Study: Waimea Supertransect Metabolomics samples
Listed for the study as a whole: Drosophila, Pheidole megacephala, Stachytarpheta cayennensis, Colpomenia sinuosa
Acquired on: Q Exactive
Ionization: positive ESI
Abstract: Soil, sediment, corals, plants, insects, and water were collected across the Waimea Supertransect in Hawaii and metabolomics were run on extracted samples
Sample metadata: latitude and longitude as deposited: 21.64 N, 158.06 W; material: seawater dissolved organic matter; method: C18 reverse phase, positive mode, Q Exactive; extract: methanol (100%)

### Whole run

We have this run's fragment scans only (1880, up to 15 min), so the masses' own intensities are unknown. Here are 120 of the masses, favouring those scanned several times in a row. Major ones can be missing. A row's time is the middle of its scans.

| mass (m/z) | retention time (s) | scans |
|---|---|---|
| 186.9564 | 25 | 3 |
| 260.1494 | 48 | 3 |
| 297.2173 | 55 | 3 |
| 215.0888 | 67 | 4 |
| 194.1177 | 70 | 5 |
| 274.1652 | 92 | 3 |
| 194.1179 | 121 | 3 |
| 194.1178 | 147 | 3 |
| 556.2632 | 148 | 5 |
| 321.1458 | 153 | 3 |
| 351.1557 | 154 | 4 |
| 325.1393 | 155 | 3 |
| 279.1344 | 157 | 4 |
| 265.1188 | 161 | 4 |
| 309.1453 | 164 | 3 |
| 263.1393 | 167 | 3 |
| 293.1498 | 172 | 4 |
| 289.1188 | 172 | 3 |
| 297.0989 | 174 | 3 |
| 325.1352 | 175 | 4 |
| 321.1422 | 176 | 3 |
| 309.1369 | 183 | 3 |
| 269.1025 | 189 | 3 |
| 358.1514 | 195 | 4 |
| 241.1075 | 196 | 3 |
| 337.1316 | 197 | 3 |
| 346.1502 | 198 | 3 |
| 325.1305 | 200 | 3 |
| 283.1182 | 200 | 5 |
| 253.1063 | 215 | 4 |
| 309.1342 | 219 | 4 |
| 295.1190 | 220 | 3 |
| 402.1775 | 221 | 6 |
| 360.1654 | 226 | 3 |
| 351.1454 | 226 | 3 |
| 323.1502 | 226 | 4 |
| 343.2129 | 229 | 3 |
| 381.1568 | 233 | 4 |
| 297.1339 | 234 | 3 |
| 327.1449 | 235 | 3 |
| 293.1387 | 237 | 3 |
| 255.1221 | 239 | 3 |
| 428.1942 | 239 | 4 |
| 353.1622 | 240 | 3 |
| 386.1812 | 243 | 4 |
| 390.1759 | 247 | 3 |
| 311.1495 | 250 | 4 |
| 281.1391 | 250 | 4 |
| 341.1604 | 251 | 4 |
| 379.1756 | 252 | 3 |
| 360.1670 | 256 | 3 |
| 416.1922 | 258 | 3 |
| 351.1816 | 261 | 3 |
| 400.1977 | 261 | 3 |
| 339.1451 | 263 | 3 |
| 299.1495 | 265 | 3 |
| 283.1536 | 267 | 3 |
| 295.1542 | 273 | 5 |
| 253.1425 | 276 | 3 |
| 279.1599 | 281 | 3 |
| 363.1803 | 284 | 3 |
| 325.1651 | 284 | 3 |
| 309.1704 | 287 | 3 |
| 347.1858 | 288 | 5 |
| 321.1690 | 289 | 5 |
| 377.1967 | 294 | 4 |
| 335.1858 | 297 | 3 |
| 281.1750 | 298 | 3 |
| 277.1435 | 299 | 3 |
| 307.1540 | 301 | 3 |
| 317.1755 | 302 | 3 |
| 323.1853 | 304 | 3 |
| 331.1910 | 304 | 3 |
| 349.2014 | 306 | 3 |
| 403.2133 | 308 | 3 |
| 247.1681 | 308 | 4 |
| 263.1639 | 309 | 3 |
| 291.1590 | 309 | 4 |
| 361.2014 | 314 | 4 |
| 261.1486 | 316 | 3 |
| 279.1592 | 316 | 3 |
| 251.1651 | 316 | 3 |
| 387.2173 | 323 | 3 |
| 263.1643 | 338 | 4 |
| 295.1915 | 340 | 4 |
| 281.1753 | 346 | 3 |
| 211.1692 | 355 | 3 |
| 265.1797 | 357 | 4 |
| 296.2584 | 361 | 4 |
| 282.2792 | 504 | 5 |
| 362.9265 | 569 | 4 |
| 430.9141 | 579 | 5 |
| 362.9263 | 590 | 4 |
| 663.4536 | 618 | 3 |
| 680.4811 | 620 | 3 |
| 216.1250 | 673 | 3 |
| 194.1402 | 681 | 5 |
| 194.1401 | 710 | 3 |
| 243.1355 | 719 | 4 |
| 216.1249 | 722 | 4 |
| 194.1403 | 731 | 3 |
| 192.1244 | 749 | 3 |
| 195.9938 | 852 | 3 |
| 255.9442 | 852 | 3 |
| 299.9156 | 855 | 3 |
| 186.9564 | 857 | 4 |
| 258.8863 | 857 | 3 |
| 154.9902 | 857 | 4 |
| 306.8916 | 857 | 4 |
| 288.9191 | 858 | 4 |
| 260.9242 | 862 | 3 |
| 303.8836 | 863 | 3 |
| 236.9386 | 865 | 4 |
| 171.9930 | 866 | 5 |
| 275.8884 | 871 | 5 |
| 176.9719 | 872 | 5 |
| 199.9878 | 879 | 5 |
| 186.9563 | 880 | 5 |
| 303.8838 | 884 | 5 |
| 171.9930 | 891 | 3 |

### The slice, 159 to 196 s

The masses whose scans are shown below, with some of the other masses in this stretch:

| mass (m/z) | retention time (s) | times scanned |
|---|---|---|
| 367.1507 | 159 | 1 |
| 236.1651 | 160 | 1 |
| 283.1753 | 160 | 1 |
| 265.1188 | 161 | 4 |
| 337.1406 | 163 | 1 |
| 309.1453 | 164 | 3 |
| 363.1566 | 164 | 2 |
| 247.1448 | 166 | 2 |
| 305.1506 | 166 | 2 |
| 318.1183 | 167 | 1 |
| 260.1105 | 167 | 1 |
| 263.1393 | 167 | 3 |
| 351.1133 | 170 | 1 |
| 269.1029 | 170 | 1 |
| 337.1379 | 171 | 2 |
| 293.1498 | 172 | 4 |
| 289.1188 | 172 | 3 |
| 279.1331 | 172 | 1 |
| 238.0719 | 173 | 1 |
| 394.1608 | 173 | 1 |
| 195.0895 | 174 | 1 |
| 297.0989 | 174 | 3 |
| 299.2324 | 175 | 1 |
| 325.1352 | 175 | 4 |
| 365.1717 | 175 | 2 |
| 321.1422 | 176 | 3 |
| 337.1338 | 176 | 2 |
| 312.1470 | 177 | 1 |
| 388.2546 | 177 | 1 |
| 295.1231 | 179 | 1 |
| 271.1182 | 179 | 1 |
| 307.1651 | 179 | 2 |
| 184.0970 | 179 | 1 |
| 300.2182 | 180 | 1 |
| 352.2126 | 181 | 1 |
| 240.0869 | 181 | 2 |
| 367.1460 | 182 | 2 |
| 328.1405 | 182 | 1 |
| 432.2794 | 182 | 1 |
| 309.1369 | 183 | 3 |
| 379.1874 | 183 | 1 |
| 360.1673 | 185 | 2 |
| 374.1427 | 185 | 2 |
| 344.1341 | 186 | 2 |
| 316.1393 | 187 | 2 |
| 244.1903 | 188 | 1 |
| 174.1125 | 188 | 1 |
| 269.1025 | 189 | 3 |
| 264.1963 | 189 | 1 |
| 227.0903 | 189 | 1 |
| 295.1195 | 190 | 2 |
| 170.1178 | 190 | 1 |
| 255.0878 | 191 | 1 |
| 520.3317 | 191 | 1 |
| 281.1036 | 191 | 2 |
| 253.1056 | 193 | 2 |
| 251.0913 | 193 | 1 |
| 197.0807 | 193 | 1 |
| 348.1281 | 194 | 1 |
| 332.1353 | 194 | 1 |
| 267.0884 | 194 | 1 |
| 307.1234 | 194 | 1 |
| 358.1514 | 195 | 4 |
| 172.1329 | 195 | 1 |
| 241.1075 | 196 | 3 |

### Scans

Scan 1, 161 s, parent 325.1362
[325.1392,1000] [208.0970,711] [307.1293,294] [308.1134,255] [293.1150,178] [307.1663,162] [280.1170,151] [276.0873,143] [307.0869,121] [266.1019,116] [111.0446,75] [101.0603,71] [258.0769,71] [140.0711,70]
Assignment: Precursor loses CH3NO to 280.1170. Formula candidates: C13H22N2NaO6+ 0.36. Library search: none.

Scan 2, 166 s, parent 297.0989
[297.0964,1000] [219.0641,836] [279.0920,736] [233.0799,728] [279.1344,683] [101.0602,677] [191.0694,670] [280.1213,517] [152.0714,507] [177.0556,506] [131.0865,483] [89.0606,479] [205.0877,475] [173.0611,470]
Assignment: Ion formula probably C14H17O7+. This scan alone may not settle the call.
Fragment ions:
  89.0606 C4H9O2+
  101.0602 C5H9O2+
  131.0865 C10H11+
  173.0611 C11H9O2+
  177.0556 C10H9O3+
  205.0877 C12H13O3+
  297.0964 C14H17O7+ precursor

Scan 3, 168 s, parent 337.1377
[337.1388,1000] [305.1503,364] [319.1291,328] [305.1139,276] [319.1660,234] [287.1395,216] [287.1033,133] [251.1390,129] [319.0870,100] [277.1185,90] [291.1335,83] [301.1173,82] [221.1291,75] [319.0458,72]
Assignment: Ion formula probably C16H21N2O6+.
Fragment ions:
  221.1291 C12H17N2O2+
  251.1390 C13H19N2O3+
  277.1185 C14H17N2O4+
  287.1033 C15H15N2O4+
  291.1335 C15H19N2O4+
  305.1139 C15H17N2O5+
  319.1291 C16H19N2O5+
  337.1388 C16H21N2O6+ precursor

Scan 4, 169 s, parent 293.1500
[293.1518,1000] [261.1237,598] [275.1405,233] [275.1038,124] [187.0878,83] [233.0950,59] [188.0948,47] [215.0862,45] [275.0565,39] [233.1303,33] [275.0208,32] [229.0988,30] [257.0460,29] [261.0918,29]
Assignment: Ion C15H21N2O4+, likely [M+H]+ of C15H20N2O4; structure open. This scan alone may not settle the call.
Fragment ions:
  187.0878 C11H11N2O+
  229.0988 C13H13N2O2+
  233.1303 C13H17N2O2+
  261.1237 C14H17N2O3+
  275.1405 C15H19N2O3+
  293.1518 C15H21N2O4+ precursor

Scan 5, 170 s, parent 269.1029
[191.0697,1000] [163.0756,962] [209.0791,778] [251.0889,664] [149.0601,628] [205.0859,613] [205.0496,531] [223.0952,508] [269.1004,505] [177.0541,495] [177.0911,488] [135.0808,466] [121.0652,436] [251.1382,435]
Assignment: Composition C13H17O6+; not identified further.
Fragment ions:
  121.0652 C8H9O+
  135.0808 C9H11O+
  149.0601 C9H9O2+
  163.0756 C10H11O2+
  177.0911 C11H13O2+
  205.0496 C11H9O4+
  205.0859 C12H13O3+
  269.1004 C13H17O6+ precursor

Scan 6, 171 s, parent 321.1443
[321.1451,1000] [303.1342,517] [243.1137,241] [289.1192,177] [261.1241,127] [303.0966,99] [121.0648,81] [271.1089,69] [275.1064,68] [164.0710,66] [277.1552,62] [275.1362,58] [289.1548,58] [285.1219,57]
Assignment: Ion formula probably C16H21N2O5+. This scan alone may not settle the call.
Fragment ions:
  121.0648 C8H9O+
  164.0710 C9H10NO2+
  243.1137 C14H15N2O2+
  261.1241 C14H17N2O3+
  271.1089 C15H15N2O3+
  277.1552 C15H21N2O3+
  289.1192 C15H17N2O4+
  303.1342 C16H19N2O4+
  321.1451 C16H21N2O5+ precursor
Possible structures for C16H20N2O5 [M+H]+ (probability):
  0.11 COCCNC(=O)c1onc(-c2ccc(OC)cc2)c1C(C)O
  0.89 none of these

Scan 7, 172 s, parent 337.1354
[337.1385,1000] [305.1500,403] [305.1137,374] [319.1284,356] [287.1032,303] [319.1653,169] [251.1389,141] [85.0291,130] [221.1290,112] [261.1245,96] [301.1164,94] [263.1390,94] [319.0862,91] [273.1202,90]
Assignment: Reads as calcium adduct ion (CaC8H26N4O6Na+).

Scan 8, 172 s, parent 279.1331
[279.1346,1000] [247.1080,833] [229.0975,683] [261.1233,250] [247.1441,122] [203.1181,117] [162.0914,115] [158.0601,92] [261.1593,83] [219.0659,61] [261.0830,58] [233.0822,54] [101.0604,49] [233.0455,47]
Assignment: Ion formula probably C14H19N2O4+. This scan alone may not settle the call.
Fragment ions:
  101.0604 C5H9O2+
  158.0601 C10H8NO+
  162.0914 C10H12NO+
  203.1181 C12H15N2O+
  219.0659 C12H11O4+
  229.0975 C13H13N2O2+
  233.0822 C13H13O4+
  247.1080 C13H15N2O3+
  261.1233 C14H17N2O3+
  279.1346 C14H19N2O4+ precursor

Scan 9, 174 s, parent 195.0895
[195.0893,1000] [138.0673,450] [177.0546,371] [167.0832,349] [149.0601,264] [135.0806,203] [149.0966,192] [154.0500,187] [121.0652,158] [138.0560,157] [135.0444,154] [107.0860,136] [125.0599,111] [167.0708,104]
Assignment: Fragments with one fitting formula: 138.0560 C7H8NO2+. No confident formula. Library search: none.

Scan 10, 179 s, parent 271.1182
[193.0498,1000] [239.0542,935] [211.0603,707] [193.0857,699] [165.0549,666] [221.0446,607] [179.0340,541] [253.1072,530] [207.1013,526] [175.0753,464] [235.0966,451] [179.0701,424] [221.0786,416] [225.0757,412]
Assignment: Ion C13H19O6+, likely [M+H]+ of C13H18O6; structure open.
Fragment ions:
  165.0549 C9H9O3+
  175.0753 C11H11O2+
  179.0701 C10H11O3+
  193.0498 C10H9O4+
  193.0857 C11H13O3+
  207.1013 C12H15O3+
  211.0603 C10H11O5+
  225.0757 C11H13O5+
  235.0966 C13H15O4+
  253.1072 C13H17O5+

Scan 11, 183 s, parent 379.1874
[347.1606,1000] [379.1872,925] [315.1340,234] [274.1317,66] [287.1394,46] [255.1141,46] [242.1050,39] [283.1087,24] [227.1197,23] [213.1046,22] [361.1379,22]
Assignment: Ion C19H27N2O6+, likely [M+H]+ of C19H26N2O6; structure open.
Fragment ions:
  287.1394 C16H19N2O3+
  315.1340 C17H19N2O4+
  347.1606 C18H23N2O5+
  379.1872 C19H27N2O6+ precursor

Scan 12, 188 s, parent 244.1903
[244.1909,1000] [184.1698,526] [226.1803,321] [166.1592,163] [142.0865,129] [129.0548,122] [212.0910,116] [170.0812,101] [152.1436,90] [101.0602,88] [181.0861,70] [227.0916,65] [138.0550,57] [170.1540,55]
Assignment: Ion C13H26NO3+, likely [M+H]+ of C13H25NO3; structure open.
Fragment ions:
  101.0602 C5H9O2+
  129.0548 C6H9O3+
  142.0865 C7H12NO2+
  152.1436 C10H18N+
  166.1592 C11H20N+
  170.1540 C10H20NO+
  184.1698 C11H22NO+
  226.1803 C13H24NO2+
  244.1909 C13H26NO3+ precursor
Possible structures for C13H25NO3 [M+H]+ (probability):
  0.15 11-acetamidoundecanoic acid, CC(=O)NCCCCCCCCCCC(=O)O
  0.85 none of these

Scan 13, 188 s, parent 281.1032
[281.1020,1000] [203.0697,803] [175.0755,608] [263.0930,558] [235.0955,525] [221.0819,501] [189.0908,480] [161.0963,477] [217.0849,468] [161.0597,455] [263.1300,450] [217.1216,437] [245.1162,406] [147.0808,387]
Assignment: Composition C14H17O6+; not identified further.
Fragment ions:
  147.0808 C10H11O+
  161.0597 C10H9O2+
  161.0963 C11H13O+
  175.0755 C11H11O2+
  189.0908 C12H13O2+
  221.0819 C12H13O4+
  263.0930 C14H15O5+
  281.1020 C14H17O6+ precursor

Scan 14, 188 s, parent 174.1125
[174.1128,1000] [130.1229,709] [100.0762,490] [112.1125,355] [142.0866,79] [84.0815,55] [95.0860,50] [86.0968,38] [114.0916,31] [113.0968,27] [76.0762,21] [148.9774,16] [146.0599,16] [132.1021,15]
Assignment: Composition C8H16NO3+; not identified further. May be an in-source fragment.
Fragment ions:
  84.0815 C5H10N+
  86.0968 C5H12N+
  95.0860 C7H11+
  100.0762 C5H10NO+
  112.1125 C7H14N+
  114.0916 C6H12NO+
  130.1229 C7H16NO+
  142.0866 C7H12NO2+
  174.1128 C8H16NO3+ precursor

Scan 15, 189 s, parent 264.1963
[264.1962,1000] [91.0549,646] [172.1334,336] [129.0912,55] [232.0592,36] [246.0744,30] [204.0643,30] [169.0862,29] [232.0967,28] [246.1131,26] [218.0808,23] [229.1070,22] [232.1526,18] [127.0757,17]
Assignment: Formula candidates: C16H26NO2+ 0.63. The first would be C16H25NO2 as [M+H]+. Assuming C16H26NO2+: assigned ions: 172.1334 C9H18NO2+, 129.0912 C7H13O2+, 91.0549 C7H7+. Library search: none.

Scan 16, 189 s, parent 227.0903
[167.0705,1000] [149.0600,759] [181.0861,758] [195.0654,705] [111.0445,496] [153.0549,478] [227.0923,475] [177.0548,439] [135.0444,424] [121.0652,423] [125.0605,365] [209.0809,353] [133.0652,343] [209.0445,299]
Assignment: Ion C11H15O5+, likely [M+H]+ of C11H14O5; structure open.
Fragment ions:
  111.0445 C6H7O2+
  121.0652 C8H9O+
  125.0605 C7H9O2+
  133.0652 C9H9O+
  135.0444 C8H7O2+
  149.0600 C9H9O2+
  153.0549 C8H9O3+
  167.0705 C9H11O3+
  177.0548 C10H9O3+
  181.0861 C10H13O3+
  195.0654 C10H11O4+
  209.0809 C11H13O4+
  227.0923 C11H15O5+ precursor

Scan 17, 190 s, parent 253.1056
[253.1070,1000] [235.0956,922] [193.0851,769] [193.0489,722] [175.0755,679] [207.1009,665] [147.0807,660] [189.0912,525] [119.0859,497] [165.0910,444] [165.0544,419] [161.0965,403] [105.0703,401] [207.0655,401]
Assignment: Composition C13H17O5+; not identified further. This scan alone may not settle the call.
Fragment ions:
  105.0703 C8H9+
  119.0859 C9H11+
  147.0807 C10H11O+
  161.0965 C11H13O+
  165.0544 C9H9O3+
  165.0910 C10H13O2+
  175.0755 C11H11O2+
  189.0912 C12H13O2+
  207.0655 C11H11O4+
  253.1070 C13H17O5+ precursor

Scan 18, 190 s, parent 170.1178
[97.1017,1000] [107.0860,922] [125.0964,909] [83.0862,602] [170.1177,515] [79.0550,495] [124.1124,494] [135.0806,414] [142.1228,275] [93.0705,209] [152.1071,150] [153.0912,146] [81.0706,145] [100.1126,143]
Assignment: Composition C9H16NO2+; not identified further.
Fragment ions:
  79.0550 C6H7+
  81.0706 C6H9+
  83.0862 C6H11+
  93.0705 C7H9+
  97.1017 C7H13+
  100.1126 C6H14N+
  107.0860 C8H11+
  124.1124 C8H14N+
  125.0964 C8H13O+
  135.0806 C9H11O+
  142.1228 C8H16NO+
  152.1071 C9H14NO+
  153.0912 C9H13O2+
  170.1177 C9H16NO2+ precursor
Possible structures for C9H17NO3 [M+H-H2O]+ (probability):
  0.10 9-amino-9-oxononanoic acid, NC(=O)CCCCCCCC(=O)O
  0.90 none of these

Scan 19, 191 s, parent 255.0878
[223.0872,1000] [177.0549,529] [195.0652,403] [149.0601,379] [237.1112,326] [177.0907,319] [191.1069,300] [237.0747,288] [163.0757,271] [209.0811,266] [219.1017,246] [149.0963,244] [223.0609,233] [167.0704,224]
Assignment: Ion formula probably C12H15O6+.
Fragment ions:
  149.0601 C9H9O2+
  149.0963 C10H13O+
  163.0757 C10H11O2+
  167.0704 C9H11O3+
  177.0549 C10H9O3+
  177.0907 C11H13O2+
  195.0652 C10H11O4+
  209.0811 C11H13O4+
  223.0609 C11H11O5+

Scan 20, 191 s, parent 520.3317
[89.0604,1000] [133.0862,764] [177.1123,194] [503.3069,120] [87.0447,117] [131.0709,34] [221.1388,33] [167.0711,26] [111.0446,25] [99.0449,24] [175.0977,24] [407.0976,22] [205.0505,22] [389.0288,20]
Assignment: Level 2: undecaethylene glycol | C22H46O12 | [M+NH4]+ | OCCOCCOCCOCCOCCOCCOCCOCCOCCOCCOCCO.
Fragment ions:
  87.0447 C4H7O2+
  89.0604 C4H9O2+
  131.0709 C6H11O3+
  133.0862 C6H13O3+
  175.0977 C8H15O4+
  177.1123 C8H17O4+
  221.1388 C10H21O5+
  503.3069 C22H47O12+

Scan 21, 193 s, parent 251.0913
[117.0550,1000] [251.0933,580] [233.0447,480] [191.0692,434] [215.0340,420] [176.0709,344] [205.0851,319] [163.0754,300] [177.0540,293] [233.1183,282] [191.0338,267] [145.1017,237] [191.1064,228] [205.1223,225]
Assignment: Composition C13H15O5+; not identified further.
Fragment ions:
  117.0550 C5H9O3+
  145.1017 C11H13+
  163.0754 C10H11O2+
  191.0338 C10H7O4+
  251.0933 C13H15O5+ precursor
Possible structures for C13H14O5 [M+H]+ (probability):
  0.25 Citrinin, CC1=C2C(=COC(C)C2C)C(=O)C(C(=O)O)=C1O
  0.03 3-(2-hydroxyethyl)-6,7-dimethoxyisochromen-1-one, COc1cc2cc(CCO)oc(=O)c2cc1OC
  0.72 none of these

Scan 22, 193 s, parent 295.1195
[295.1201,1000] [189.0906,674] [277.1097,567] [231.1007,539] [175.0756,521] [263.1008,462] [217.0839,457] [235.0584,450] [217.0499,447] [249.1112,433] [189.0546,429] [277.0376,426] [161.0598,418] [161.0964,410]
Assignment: Reads as calcium adduct ion (CaC12H24O4Na+).

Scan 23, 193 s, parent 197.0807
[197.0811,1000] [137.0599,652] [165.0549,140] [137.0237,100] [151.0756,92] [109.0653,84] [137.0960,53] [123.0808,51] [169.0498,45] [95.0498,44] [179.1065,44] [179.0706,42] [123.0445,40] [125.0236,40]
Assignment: Composition C10H13O4+; not identified further.
Fragment ions:
  95.0498 C6H7O+
  109.0653 C7H9O+
  123.0445 C7H7O2+
  123.0808 C8H11O+
  125.0236 C6H5O3+
  137.0237 C7H5O3+
  137.0599 C8H9O2+
  151.0756 C9H11O2+
  165.0549 C9H9O3+
  169.0498 C8H9O4+
  179.0706 C10H11O3+
  197.0811 C10H13O4+ precursor

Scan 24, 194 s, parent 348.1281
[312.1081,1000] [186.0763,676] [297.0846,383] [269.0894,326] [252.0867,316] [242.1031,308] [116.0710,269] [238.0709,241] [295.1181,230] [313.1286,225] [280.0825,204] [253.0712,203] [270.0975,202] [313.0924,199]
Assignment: Precursor loses H2O + NH3 to 313.0924, 2 H2O to 312.1081, C6H10O5 to 186.0763. Formula candidates: C14H22NO9+ 0.69. Assuming C14H22NO9+: fragments: 313.0924 C14H17O8+, 312.1081 C14H18NO7+, 280.0825 C13H14NO6+, 270.0975 C12H16NO6+, 269.0894 C9H17O9+, 253.0712 C12H13O6+, 252.0867 C12H14NO5+, 242.1031 C11H16NO5+, 238.0709 C11H12NO5+, 186.0763 C8H12NO4+. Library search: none.

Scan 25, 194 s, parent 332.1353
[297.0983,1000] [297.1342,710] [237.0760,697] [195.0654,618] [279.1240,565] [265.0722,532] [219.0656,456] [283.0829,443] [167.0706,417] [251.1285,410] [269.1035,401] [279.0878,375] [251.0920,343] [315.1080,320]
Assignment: Ion C14H22NO8+, likely [M+NH4]+ of C14H18O8; structure open.
Fragment ions:
  167.0706 C9H11O3+
  195.0654 C10H11O4+
  219.0656 C12H11O4+
  237.0760 C12H13O5+
  251.0920 C13H15O5+
  265.0722 C13H13O6+
  269.1035 C13H17O6+
  279.0878 C14H15O6+
  283.0829 C13H15O7+
  297.0983 C14H17O7+
  315.1080 C14H19O8+

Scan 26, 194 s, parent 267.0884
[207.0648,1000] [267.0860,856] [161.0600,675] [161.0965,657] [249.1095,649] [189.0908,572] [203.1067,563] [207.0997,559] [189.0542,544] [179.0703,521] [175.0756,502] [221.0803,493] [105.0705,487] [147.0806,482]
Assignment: Fragments with one fitting formula: 105.0705 C8H9+. No confident formula. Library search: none.

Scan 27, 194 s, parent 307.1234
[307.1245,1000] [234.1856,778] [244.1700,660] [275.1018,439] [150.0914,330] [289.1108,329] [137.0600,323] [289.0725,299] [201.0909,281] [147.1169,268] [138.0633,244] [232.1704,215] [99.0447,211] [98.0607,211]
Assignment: Fragments with one fitting formula: 99.0447 C5H7O2+, 98.0607 C5H8NO+. No confident formula. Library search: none.

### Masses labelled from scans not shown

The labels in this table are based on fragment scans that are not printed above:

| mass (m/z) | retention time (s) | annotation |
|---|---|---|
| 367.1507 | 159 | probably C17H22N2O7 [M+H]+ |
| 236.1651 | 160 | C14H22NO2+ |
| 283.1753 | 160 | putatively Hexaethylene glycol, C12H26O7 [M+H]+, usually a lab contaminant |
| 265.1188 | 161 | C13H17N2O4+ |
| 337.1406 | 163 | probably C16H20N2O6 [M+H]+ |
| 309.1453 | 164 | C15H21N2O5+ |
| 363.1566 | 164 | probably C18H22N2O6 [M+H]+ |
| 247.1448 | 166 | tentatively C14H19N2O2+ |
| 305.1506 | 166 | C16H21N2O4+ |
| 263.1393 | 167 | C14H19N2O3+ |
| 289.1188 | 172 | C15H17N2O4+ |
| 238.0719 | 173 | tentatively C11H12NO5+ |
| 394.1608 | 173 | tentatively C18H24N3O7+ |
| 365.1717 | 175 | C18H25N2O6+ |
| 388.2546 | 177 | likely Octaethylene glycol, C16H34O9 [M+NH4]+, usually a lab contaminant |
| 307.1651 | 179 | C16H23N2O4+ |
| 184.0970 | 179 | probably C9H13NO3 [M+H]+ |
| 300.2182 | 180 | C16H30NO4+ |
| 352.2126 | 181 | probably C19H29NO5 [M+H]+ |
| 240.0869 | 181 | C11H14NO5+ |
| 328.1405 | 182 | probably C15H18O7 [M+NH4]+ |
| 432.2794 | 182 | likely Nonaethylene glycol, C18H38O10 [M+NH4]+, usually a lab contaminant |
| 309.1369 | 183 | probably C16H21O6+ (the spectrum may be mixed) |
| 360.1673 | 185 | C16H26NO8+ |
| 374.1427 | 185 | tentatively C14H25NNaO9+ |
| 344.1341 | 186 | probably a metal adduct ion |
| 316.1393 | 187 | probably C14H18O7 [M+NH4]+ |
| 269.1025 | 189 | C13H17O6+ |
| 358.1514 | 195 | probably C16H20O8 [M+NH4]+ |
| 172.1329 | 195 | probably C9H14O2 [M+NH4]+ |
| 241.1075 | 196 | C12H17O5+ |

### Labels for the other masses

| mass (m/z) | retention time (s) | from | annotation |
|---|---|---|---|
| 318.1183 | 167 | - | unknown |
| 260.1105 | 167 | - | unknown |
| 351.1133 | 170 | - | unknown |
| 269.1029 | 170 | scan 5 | C13H17O6+ |
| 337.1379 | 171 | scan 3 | tentatively C16H21N2O6+ |
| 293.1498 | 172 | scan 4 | probably C15H20N2O4 [M+H]+ |
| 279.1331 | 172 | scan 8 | tentatively C14H19N2O4+ |
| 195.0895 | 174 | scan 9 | unknown |
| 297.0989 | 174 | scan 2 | tentatively C14H17O7+ |
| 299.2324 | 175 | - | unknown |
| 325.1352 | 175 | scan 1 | unknown |
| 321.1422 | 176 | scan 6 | tentatively C16H21N2O5+ |
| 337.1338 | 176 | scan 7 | probably a calcium adduct ion |
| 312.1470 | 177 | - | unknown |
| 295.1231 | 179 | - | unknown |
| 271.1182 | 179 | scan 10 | probably C13H18O6 [M+H]+ |
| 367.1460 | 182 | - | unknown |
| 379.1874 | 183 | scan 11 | probably C19H26N2O6 [M+H]+ |
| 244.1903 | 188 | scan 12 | probably C13H25NO3 [M+H]+ |
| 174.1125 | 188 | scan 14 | C8H16NO3+ |
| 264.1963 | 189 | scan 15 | unknown |
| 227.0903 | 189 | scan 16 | probably C11H14O5 [M+H]+ |
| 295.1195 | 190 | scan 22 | probably a calcium adduct ion |
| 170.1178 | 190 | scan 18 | C9H16NO2+ |
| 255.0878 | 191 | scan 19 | tentatively C12H15O6+ |
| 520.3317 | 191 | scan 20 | putatively undecaethylene glycol, C22H46O12 [M+NH4]+, usually a lab contaminant |
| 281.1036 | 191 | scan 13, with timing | probably [M+H-H2O]+ of the molecule that gives 316.1393 (C14H18O7) |
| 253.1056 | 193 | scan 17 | probably C13H17O5+ |
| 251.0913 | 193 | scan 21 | C13H15O5+ |
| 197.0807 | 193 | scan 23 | C10H13O4+ |
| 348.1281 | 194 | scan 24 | unknown |
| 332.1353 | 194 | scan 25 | probably C14H18O8 [M+NH4]+ |
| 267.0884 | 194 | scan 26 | unknown |
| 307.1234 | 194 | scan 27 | unknown |

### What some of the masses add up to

- At 187 s, 2 masses probably come from one molecule, C14H18O7: 316.1393 [M+NH4]+ and 281.1036 [M+H-H2O]+.